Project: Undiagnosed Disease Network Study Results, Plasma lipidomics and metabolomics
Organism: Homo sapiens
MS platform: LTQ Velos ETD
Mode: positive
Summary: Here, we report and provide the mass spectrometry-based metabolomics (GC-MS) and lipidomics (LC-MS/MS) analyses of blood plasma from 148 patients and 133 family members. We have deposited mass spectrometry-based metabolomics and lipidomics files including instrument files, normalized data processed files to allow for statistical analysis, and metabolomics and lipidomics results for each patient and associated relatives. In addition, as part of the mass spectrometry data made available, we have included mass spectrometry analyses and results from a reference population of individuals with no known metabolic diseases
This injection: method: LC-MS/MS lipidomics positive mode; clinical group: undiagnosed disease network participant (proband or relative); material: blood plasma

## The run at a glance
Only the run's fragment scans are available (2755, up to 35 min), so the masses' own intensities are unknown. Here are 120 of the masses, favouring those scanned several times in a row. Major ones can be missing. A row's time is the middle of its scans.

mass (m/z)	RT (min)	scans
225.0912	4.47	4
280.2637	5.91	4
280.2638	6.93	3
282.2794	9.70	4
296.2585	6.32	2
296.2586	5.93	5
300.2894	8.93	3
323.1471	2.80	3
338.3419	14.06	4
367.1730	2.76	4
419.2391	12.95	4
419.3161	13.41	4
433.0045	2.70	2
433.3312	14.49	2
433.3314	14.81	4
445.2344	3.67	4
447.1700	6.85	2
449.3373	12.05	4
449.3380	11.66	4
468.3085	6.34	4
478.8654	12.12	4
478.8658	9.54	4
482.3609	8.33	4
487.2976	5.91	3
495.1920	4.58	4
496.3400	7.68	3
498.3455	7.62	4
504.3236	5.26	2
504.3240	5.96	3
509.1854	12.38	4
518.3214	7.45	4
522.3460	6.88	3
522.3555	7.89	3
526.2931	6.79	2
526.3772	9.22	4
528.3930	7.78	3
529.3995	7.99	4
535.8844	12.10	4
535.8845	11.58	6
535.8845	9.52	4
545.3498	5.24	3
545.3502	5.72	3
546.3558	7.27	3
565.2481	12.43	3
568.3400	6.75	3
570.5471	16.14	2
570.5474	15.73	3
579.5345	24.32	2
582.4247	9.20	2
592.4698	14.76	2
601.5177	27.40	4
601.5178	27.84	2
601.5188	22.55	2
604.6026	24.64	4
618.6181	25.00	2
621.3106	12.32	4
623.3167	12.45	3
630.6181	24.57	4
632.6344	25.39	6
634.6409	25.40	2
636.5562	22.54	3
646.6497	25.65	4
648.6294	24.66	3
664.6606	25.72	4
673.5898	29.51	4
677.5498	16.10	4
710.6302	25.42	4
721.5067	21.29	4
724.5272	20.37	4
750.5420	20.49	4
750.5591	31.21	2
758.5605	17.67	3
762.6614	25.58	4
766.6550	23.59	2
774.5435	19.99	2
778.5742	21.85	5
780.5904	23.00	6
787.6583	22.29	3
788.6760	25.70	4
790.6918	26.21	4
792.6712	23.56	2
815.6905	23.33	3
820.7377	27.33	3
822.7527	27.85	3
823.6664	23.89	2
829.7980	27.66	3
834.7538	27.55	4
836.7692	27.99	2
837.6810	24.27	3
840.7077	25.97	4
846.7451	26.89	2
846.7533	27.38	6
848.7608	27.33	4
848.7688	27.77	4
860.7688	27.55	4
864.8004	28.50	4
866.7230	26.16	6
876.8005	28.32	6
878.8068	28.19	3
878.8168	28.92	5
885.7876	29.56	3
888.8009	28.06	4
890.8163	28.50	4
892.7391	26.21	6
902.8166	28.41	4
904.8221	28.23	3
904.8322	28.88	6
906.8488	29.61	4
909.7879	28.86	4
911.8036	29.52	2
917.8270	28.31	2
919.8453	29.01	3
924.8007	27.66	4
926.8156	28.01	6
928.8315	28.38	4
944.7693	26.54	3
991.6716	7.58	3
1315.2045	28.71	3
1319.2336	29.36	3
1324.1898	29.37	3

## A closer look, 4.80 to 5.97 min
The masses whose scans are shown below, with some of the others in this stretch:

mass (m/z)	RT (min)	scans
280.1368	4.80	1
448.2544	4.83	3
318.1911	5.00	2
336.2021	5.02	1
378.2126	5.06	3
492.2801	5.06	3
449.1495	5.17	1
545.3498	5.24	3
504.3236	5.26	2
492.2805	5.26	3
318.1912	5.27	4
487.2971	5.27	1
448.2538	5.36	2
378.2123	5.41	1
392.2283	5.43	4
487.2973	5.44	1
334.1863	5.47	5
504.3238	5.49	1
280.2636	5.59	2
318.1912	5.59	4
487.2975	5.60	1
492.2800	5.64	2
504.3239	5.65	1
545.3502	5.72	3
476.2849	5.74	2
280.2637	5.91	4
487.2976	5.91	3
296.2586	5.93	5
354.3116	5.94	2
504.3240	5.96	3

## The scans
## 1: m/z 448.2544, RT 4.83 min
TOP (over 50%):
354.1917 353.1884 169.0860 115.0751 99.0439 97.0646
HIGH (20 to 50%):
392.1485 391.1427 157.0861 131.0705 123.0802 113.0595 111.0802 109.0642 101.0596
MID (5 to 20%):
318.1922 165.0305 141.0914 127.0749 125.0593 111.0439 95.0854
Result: Precursor ion composition C21H38NO9+; no structure assigned.
Peak formulas, by exact mass: 354.1917 = C18H28NO6+; 318.1922 = C15H28NO6+; 169.0860 = C9H13O3+; 157.0861 = C8H13O3+; 141.0914 = C8H13O2+; 131.0705 = C6H11O3+; 127.0749 = C7H11O2+; 125.0593 = C7H9O2+; 123.0802 = C8H11O+; 115.0751 = C6H11O2+; 113.0595 = C6H9O2+; 111.0802 = C7H11O+; 111.0439 = C6H7O2+; 109.0642 = C7H9O+; 101.0596 = C5H9O2+; 99.0439 = C5H7O2+; 97.0646 = C6H9O+; 95.0854 = C7H11+

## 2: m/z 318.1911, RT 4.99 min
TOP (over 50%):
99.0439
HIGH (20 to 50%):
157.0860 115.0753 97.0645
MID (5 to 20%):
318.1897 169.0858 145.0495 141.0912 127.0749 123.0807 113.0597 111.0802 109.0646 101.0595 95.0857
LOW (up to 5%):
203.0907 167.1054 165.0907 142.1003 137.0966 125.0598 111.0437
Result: Likely formula C15H24O6 ([M+NH4]+, ion C15H28NO6+).
Peak formulas, by exact mass: 318.1897 = C15H28NO6+ precursor; 169.0858 = C9H13O3+; 165.0907 = C10H13O2+; 157.0860 = C8H13O3+; 145.0495 = C6H9O4+; 141.0912 = C8H13O2+; 137.0966 = C9H13O+; 127.0749 = C7H11O2+; 125.0598 = C7H9O2+; 123.0807 = C8H11O+; 115.0753 = C6H11O2+; 113.0597 = C6H9O2+; 111.0802 = C7H11O+; 111.0437 = C6H7O2+; 109.0646 = C7H9O+; 101.0595 = C5H9O2+; 99.0439 = C5H7O2+; 97.0645 = C6H9O+; 95.0857 = C7H11+

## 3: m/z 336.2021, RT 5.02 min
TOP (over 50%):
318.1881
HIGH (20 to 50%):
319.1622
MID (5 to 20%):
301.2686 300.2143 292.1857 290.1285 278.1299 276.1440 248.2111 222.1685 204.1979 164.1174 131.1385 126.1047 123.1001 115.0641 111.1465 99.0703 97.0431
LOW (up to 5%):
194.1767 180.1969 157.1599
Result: Ion formula probably C15H30NO7+. This ion alone may not settle the call.

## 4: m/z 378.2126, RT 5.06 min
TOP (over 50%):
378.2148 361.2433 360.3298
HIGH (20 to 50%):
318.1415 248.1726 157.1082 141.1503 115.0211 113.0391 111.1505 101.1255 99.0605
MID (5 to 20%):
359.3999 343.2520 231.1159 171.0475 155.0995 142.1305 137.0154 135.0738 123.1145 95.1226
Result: By mass alone: 157.1082 C6H13N4O+, 113.0391 C9H5+. No confident formula. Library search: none.

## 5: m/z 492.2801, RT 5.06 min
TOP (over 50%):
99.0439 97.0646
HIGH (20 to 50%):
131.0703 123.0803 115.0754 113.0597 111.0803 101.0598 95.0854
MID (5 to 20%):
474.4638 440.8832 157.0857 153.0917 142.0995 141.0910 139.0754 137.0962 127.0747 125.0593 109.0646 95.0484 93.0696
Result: Composition C23H42NO10+; not identified further.
Peak formulas, by exact mass: 157.0857 = C8H13O3+; 153.0917 = C9H13O2+; 141.0910 = C8H13O2+; 139.0754 = C8H11O2+; 137.0962 = C9H13O+; 131.0703 = C6H11O3+; 127.0747 = C7H11O2+; 125.0593 = C7H9O2+; 123.0803 = C8H11O+; 115.0754 = C6H11O2+; 113.0597 = C6H9O2+; 111.0803 = C7H11O+; 109.0646 = C7H9O+; 101.0598 = C5H9O2+; 99.0439 = C5H7O2+; 97.0646 = C6H9O+; 95.0854 = C7H11+; 95.0484 = C6H7O+; 93.0696 = C7H9+

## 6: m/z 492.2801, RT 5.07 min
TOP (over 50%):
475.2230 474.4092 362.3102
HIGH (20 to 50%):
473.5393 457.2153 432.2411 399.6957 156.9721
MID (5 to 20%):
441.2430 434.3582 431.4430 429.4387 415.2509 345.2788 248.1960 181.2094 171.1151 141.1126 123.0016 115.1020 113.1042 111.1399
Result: Composition C23H42NO10+; not identified further. A better scan would help confirm this. Much of the strong signal is not assigned to this ion.

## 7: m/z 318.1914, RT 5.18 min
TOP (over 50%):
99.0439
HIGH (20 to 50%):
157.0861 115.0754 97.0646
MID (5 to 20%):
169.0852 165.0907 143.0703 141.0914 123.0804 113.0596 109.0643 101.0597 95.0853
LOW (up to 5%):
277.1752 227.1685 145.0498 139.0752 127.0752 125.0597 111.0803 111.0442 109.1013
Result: Likely formula C15H24O6 ([M+NH4]+, ion C15H28NO6+).
Peak formulas, by exact mass: 169.0852 = C9H13O3+; 165.0907 = C10H13O2+; 157.0861 = C8H13O3+; 145.0498 = C6H9O4+; 143.0703 = C7H11O3+; 141.0914 = C8H13O2+; 123.0804 = C8H11O+; 115.0754 = C6H11O2+; 113.0596 = C6H9O2+; 111.0803 = C7H11O+; 109.0643 = C7H9O+; 101.0597 = C5H9O2+; 99.0439 = C5H7O2+; 97.0646 = C6H9O+; 95.0853 = C7H11+

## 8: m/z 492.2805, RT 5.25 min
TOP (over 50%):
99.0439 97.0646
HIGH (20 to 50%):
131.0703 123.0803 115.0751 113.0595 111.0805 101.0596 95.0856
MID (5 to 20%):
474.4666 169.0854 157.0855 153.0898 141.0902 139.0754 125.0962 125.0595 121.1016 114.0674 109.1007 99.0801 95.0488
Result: Composition C23H42NO10+; not identified further.
Peak formulas, by exact mass: 169.0854 = C9H13O3+; 157.0855 = C8H13O3+; 141.0902 = C8H13O2+; 139.0754 = C8H11O2+; 131.0703 = C6H11O3+; 125.0962 = C8H13O+; 125.0595 = C7H9O2+; 123.0803 = C8H11O+; 121.1016 = C9H13+; 115.0751 = C6H11O2+; 113.0595 = C6H9O2+; 111.0805 = C7H11O+; 109.1007 = C8H13+; 101.0596 = C5H9O2+; 99.0801 = C6H11O+; 99.0439 = C5H7O2+; 97.0646 = C6H9O+; 95.0856 = C7H11+; 95.0488 = C6H7O+

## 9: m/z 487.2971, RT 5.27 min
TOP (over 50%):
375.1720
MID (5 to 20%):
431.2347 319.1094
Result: Tentatively CC(C)(C)c1cc2c(c(C(C)(C)C)c1)OP(=O)(O)Oc1c(cc(C(C)(C)C)cc1C(C)(C)C)C2 (C29H43O4P, [M+H]+). Likely class: Organic phosphoric acids and derivatives.
Chance of each structure for C29H43O4P [M+H]+: CC(C)(C)c1cc2c(c(C(C)(C)C)c1)OP(=O)(O)Oc1c(cc(C(C)(C)C)cc1C(C)(C)C)C2: 0.54; CC(C)(C)c1ccc2c(C(C)(C)C)c1Cc1c(C(C)(C)C)ccc(c1C(C)(C)C)OP(=O)(O)O2: 0.04; COP1(=O)Oc2c(cc(C(C)(C)C)cc2C(C)(C)C)-c2cc(C(C)(C)C)cc(C(C)(C)C)c2O1: 0.04; CC(C)(C)c1cc2c(c(C(C)(C)C)c1)Cc1c(cc(C(C)(C)C)cc1C(C)(C)C)OP(=O)(O)O2: 0.04; none of these: 0.34
Peak formulas, by exact mass: 431.2347 = C25H36O4P+; 375.1720 = C21H28O4P+; 319.1094 = C17H20O4P+

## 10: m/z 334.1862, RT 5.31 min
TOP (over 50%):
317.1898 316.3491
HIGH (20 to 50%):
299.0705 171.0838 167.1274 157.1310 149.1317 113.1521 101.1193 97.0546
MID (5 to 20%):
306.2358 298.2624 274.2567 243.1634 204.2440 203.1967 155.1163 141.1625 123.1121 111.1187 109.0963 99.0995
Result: Composition C15H28NO7+; not identified further. A better scan would help confirm this.

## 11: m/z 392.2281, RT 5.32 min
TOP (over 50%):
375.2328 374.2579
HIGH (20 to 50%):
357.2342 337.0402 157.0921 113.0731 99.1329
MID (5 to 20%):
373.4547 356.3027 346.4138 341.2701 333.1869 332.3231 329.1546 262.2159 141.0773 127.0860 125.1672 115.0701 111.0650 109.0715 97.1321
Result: Ion formula probably C18H34NO8+. A better scan would help confirm this. Much of the strong signal is not assigned to this ion.

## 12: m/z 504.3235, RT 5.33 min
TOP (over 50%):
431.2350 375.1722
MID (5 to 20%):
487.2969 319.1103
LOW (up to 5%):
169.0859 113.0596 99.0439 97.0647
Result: Comes out with scan 9, and together they fit one molecule, C29H43O4P, as [M+H]+ there and [M+NH4]+ here. The ion is then C29H47NO4P+.
Chance of each structure for C29H43O4P [M+NH4]+: CC(C)(C)c1cc2c(c(C(C)(C)C)c1)OP(=O)(O)Oc1c(cc(C(C)(C)C)cc1C(C)(C)C)C2: 0.47; none of these: 0.53
Peak formulas, by exact mass: 487.2969 = C29H44O4P+; 431.2350 = C25H36O4P+; 375.1722 = C21H28O4P+; 319.1103 = C17H20O4P+; 97.0647 = C6H9O+

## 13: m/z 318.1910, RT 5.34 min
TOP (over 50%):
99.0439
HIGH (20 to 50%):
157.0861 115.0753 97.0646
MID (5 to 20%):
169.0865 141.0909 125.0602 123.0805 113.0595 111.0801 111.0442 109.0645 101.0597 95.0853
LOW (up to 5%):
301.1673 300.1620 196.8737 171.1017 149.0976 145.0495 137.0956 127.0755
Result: Composition C15H28NO6+; not identified further.
Peak formulas, by exact mass: 169.0865 = C9H13O3+; 157.0861 = C8H13O3+; 145.0495 = C6H9O4+; 141.0909 = C8H13O2+; 137.0956 = C9H13O+; 127.0755 = C7H11O2+; 125.0602 = C7H9O2+; 123.0805 = C8H11O+; 115.0753 = C6H11O2+; 113.0595 = C6H9O2+; 111.0801 = C7H11O+; 111.0442 = C6H7O2+; 109.0645 = C7H9O+; 101.0597 = C5H9O2+; 99.0439 = C5H7O2+; 97.0646 = C6H9O+; 95.0853 = C7H11+

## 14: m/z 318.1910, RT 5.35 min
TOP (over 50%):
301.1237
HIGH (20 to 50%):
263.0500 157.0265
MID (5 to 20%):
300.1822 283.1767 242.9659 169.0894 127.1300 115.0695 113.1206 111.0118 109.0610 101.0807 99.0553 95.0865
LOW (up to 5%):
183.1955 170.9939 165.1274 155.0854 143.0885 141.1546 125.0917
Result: Composition C15H28NO6+; not identified further. A better scan would help confirm this. Much of the strong signal is not assigned to this ion.

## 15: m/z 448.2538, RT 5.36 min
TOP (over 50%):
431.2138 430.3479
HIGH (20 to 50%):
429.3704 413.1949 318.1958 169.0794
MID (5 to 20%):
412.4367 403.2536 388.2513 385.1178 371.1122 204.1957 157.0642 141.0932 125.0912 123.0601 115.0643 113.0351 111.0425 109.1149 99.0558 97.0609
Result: By mass alone: 113.0351 C4H5N2O2+, 99.0558 C4H7N2O+. No confident formula. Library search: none.

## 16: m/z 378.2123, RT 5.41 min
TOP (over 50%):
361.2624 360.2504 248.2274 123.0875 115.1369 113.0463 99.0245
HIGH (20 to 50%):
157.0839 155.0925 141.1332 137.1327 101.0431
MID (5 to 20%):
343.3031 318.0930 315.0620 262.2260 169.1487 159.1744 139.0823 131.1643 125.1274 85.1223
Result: By mass alone: 159.1744 C10H23O+, 155.0925 C6H11N4O+, 137.1327 C10H17+. No confident formula. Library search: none.

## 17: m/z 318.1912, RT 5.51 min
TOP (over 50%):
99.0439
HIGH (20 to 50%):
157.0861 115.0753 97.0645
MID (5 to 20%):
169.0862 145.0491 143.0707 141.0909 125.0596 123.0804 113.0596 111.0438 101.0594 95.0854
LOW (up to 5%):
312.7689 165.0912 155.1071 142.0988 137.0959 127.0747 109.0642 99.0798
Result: Likely formula C15H24O6 ([M+NH4]+, ion C15H28NO6+).
Peak formulas, by exact mass: 169.0862 = C9H13O3+; 157.0861 = C8H13O3+; 145.0491 = C6H9O4+; 143.0707 = C7H11O3+; 141.0909 = C8H13O2+; 137.0959 = C9H13O+; 125.0596 = C7H9O2+; 123.0804 = C8H11O+; 115.0753 = C6H11O2+; 113.0596 = C6H9O2+; 111.0438 = C6H7O2+; 101.0594 = C5H9O2+; 99.0439 = C5H7O2+; 97.0645 = C6H9O+; 95.0854 = C7H11+

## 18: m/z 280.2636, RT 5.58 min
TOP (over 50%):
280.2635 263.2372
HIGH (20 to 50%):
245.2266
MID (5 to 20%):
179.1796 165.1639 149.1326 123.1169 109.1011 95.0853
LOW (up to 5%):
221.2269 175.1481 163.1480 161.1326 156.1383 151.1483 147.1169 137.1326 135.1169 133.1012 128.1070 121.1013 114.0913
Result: Composition C18H34NO+; not identified further. Likely class: Fatty Acyls.
Peak formulas, by exact mass: 280.2635 = C18H34NO+ precursor; 263.2372 = C18H31O+; 245.2266 = C18H29+; 221.2269 = C16H29+; 179.1796 = C13H23+; 165.1639 = C12H21+; 163.1480 = C12H19+; 156.1383 = C9H18NO+; 151.1483 = C11H19+; 149.1326 = C11H17+; 147.1169 = C11H15+; 137.1326 = C10H17+; 135.1169 = C10H15+; 133.1012 = C10H13+; 128.1070 = C7H14NO+; 123.1169 = C9H15+; 121.1013 = C9H13+; 114.0913 = C6H12NO+; 109.1011 = C8H13+; 95.0853 = C7H11+

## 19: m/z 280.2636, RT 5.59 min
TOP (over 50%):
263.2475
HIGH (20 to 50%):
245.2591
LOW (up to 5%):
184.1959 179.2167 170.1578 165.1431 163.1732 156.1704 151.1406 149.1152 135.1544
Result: Composition C18H34NO+; not identified further. A better scan would help confirm this. Much of the strong signal is not assigned to this ion.

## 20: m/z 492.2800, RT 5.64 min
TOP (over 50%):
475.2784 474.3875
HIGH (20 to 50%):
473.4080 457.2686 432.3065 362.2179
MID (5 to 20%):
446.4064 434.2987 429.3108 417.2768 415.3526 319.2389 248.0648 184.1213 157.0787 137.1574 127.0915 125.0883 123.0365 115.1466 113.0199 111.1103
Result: Composition C23H42NO10+; not identified further. A better scan would help confirm this.

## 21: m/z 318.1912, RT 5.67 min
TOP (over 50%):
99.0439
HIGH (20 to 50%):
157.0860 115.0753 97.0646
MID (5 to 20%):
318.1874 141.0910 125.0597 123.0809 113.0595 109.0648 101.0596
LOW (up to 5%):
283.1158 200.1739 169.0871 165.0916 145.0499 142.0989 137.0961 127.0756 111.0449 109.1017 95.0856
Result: Likely formula C15H24O6 ([M+NH4]+, ion C15H28NO6+).
Peak formulas, by exact mass: 165.0916 = C10H13O2+; 157.0860 = C8H13O3+; 145.0499 = C6H9O4+; 141.0910 = C8H13O2+; 127.0756 = C7H11O2+; 125.0597 = C7H9O2+; 123.0809 = C8H11O+; 115.0753 = C6H11O2+; 113.0595 = C6H9O2+; 111.0449 = C6H7O2+; 109.0648 = C7H9O+; 101.0596 = C5H9O2+; 99.0439 = C5H7O2+; 97.0646 = C6H9O+; 95.0856 = C7H11+

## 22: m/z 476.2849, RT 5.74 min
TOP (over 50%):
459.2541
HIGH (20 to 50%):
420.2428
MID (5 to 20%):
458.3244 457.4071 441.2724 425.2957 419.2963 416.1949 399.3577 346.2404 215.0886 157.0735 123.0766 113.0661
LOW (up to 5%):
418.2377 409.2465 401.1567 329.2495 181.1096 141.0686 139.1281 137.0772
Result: Ion formula probably C23H42NO9+. A better scan would help confirm this.

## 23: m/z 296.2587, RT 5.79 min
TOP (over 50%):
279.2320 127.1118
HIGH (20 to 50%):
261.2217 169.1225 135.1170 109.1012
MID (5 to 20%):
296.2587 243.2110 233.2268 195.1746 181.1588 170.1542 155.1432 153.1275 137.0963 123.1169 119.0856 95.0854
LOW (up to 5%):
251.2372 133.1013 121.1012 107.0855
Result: Composition C18H34NO2+; not identified further.
Peak formulas, by exact mass: 296.2587 = C18H34NO2+ precursor; 279.2320 = C18H31O2+; 261.2217 = C18H29O+; 251.2372 = C17H31O+; 243.2110 = C18H27+; 233.2268 = C17H29+; 195.1746 = C13H23O+; 181.1588 = C12H21O+; 170.1542 = C10H20NO+; 169.1225 = C10H17O2+; 155.1432 = C10H19O+; 153.1275 = C10H17O+; 137.0963 = C9H13O+; 135.1170 = C10H15+; 127.1118 = C8H15O+; 123.1169 = C9H15+; 121.1012 = C9H13+; 119.0856 = C9H11+; 109.1012 = C8H13+; 95.0854 = C7H11+

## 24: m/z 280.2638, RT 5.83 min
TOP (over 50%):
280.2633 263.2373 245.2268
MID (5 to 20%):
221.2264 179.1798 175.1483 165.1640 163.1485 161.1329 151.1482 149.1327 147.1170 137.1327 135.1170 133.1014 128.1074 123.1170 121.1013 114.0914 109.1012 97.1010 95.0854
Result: Composition C18H34NO+; not identified further.
Peak formulas, by exact mass: 280.2633 = C18H34NO+ precursor; 263.2373 = C18H31O+; 245.2268 = C18H29+; 221.2264 = C16H29+; 179.1798 = C13H23+; 165.1640 = C12H21+; 163.1485 = C12H19+; 151.1482 = C11H19+; 149.1327 = C11H17+; 147.1170 = C11H15+; 137.1327 = C10H17+; 135.1170 = C10H15+; 133.1014 = C10H13+; 128.1074 = C7H14NO+; 123.1170 = C9H15+; 121.1013 = C9H13+; 114.0914 = C6H12NO+; 109.1012 = C8H13+; 97.1010 = C7H13+; 95.0854 = C7H11+

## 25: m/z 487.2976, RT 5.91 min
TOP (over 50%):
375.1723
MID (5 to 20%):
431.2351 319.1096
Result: Tentatively CC(C)(C)c1cc2c(c(C(C)(C)C)c1)OP(=O)(O)Oc1c(cc(C(C)(C)C)cc1C(C)(C)C)C2 (C29H43O4P, [M+H]+). Likely class: Organic phosphoric acids and derivatives.
Chance of each structure for C29H43O4P [M+H]+: CC(C)(C)c1cc2c(c(C(C)(C)C)c1)OP(=O)(O)Oc1c(cc(C(C)(C)C)cc1C(C)(C)C)C2: 0.54; CC(C)(C)c1ccc2c(C(C)(C)C)c1Cc1c(C(C)(C)C)ccc(c1C(C)(C)C)OP(=O)(O)O2: 0.04; COP1(=O)Oc2c(cc(C(C)(C)C)cc2C(C)(C)C)-c2cc(C(C)(C)C)cc(C(C)(C)C)c2O1: 0.04; CC(C)(C)c1cc2c(c(C(C)(C)C)c1)Cc1c(cc(C(C)(C)C)cc1C(C)(C)C)OP(=O)(O)O2: 0.04; none of these: 0.34
Peak formulas, by exact mass: 431.2351 = C25H36O4P+; 375.1723 = C21H28O4P+; 319.1096 = C17H20O4P+

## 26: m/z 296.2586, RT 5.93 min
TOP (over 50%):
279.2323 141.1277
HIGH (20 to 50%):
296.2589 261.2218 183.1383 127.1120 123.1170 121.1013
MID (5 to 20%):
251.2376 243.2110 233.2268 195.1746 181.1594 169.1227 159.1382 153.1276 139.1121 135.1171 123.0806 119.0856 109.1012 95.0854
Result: Composition C18H34NO2+; not identified further.
Peak formulas, by exact mass: 296.2589 = C18H34NO2+ precursor; 279.2323 = C18H31O2+; 261.2218 = C18H29O+; 251.2376 = C17H31O+; 243.2110 = C18H27+; 233.2268 = C17H29+; 195.1746 = C13H23O+; 183.1383 = C11H19O2+; 181.1594 = C12H21O+; 169.1227 = C10H17O2+; 159.1382 = C9H19O2+; 153.1276 = C10H17O+; 141.1277 = C9H17O+; 139.1121 = C9H15O+; 135.1171 = C10H15+; 127.1120 = C8H15O+; 123.1170 = C9H15+; 123.0806 = C8H11O+; 121.1013 = C9H13+; 119.0856 = C9H11+; 109.1012 = C8H13+; 95.0854 = C7H11+

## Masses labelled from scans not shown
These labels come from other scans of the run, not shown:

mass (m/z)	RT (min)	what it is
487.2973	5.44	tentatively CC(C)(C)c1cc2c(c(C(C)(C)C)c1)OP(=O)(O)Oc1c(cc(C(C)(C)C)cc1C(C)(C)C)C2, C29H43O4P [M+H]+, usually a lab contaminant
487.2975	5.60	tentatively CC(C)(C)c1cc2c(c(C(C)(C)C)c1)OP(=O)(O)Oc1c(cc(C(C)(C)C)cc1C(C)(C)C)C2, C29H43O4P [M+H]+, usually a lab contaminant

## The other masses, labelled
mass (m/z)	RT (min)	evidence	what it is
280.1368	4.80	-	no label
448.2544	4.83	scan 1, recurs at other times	C21H38NO9+ (perhaps background, or a peak's tail)
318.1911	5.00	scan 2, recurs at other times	probably C15H24O6 [M+NH4]+ (perhaps background, or a peak's tail)
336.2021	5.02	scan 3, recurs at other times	tentatively C15H30NO7+ (perhaps background, or a peak's tail)
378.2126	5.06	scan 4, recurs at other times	no label (perhaps background, or a peak's tail)
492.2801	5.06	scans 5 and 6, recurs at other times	C23H42NO10+ (perhaps background, or a peak's tail)
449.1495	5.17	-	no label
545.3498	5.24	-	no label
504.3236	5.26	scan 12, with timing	probably [M+NH4]+ of the molecule that gives 487.2971 (C29H43O4P), usually a lab contaminant
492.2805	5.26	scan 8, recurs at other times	C23H42NO10+ (perhaps background, or a peak's tail)
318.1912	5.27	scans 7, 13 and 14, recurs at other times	probably C15H24O6 [M+NH4]+ (perhaps background, or a peak's tail)
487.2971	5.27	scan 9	tentatively CC(C)(C)c1cc2c(c(C(C)(C)C)c1)OP(=O)(O)Oc1c(cc(C(C)(C)C)cc1C(C)(C)C)C2, C29H43O4P [M+H]+, usually a lab contaminant
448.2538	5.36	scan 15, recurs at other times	no label (perhaps background, or a peak's tail)
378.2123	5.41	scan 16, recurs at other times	no label (perhaps background, or a peak's tail)
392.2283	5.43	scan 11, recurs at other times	tentatively C18H34NO8+ (the spectrum may be mixed) (perhaps background, or a peak's tail)
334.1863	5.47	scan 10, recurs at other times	probably C15H28NO7+ (perhaps background, or a peak's tail)
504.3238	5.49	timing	probably [M+NH4]+ of the molecule that gives 487.2973 (C29H43O4P), usually a lab contaminant
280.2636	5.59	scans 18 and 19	C18H34NO+
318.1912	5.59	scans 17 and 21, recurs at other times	probably C15H24O6 [M+NH4]+ (perhaps background, or a peak's tail)
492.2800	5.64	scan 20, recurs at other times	probably C23H42NO10+ (perhaps background, or a peak's tail)
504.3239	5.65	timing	probably [M+NH4]+ of the molecule that gives 487.2975 (C29H43O4P), usually a lab contaminant
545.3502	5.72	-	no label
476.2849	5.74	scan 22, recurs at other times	tentatively C23H42NO9+ (perhaps background, or a peak's tail)
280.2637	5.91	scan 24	C18H34NO+
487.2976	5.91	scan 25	tentatively CC(C)(C)c1cc2c(c(C(C)(C)C)c1)OP(=O)(O)Oc1c(cc(C(C)(C)C)cc1C(C)(C)C)C2, C29H43O4P [M+H]+, usually a lab contaminant
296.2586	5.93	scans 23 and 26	C18H34NO2+
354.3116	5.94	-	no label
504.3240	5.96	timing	probably [M+NH4]+ of the molecule that gives 487.2976 (C29H43O4P), usually a lab contaminant

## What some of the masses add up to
- At 5.27 min, 2 masses probably come from one molecule, tentatively CC(C)(C)c1cc2c(c(C(C)(C)C)c1)OP(=O)(O)Oc1c(cc(C(C)(C)C)cc1C(C)(C)C)C2 (C29H43O4P), usually a lab contaminant: 487.2971 [M+H]+ and 504.3236 [M+NH4]+.
- At 5.44 min, 2 masses probably come from one molecule, tentatively CC(C)(C)c1cc2c(c(C(C)(C)C)c1)OP(=O)(O)Oc1c(cc(C(C)(C)C)cc1C(C)(C)C)C2 (C29H43O4P), usually a lab contaminant: 487.2973 [M+H]+ and 504.3238 [M+NH4]+.
- At 5.60 min, 2 masses probably come from one molecule, tentatively CC(C)(C)c1cc2c(c(C(C)(C)C)c1)OP(=O)(O)Oc1c(cc(C(C)(C)C)cc1C(C)(C)C)C2 (C29H43O4P), usually a lab contaminant: 487.2975 [M+H]+ and 504.3239 [M+NH4]+.
- At 5.91 min, 2 masses probably come from one molecule, tentatively CC(C)(C)c1cc2c(c(C(C)(C)C)c1)OP(=O)(O)Oc1c(cc(C(C)(C)C)cc1C(C)(C)C)C2 (C29H43O4P), usually a lab contaminant: 487.2976 [M+H]+ and 504.3240 [M+NH4]+.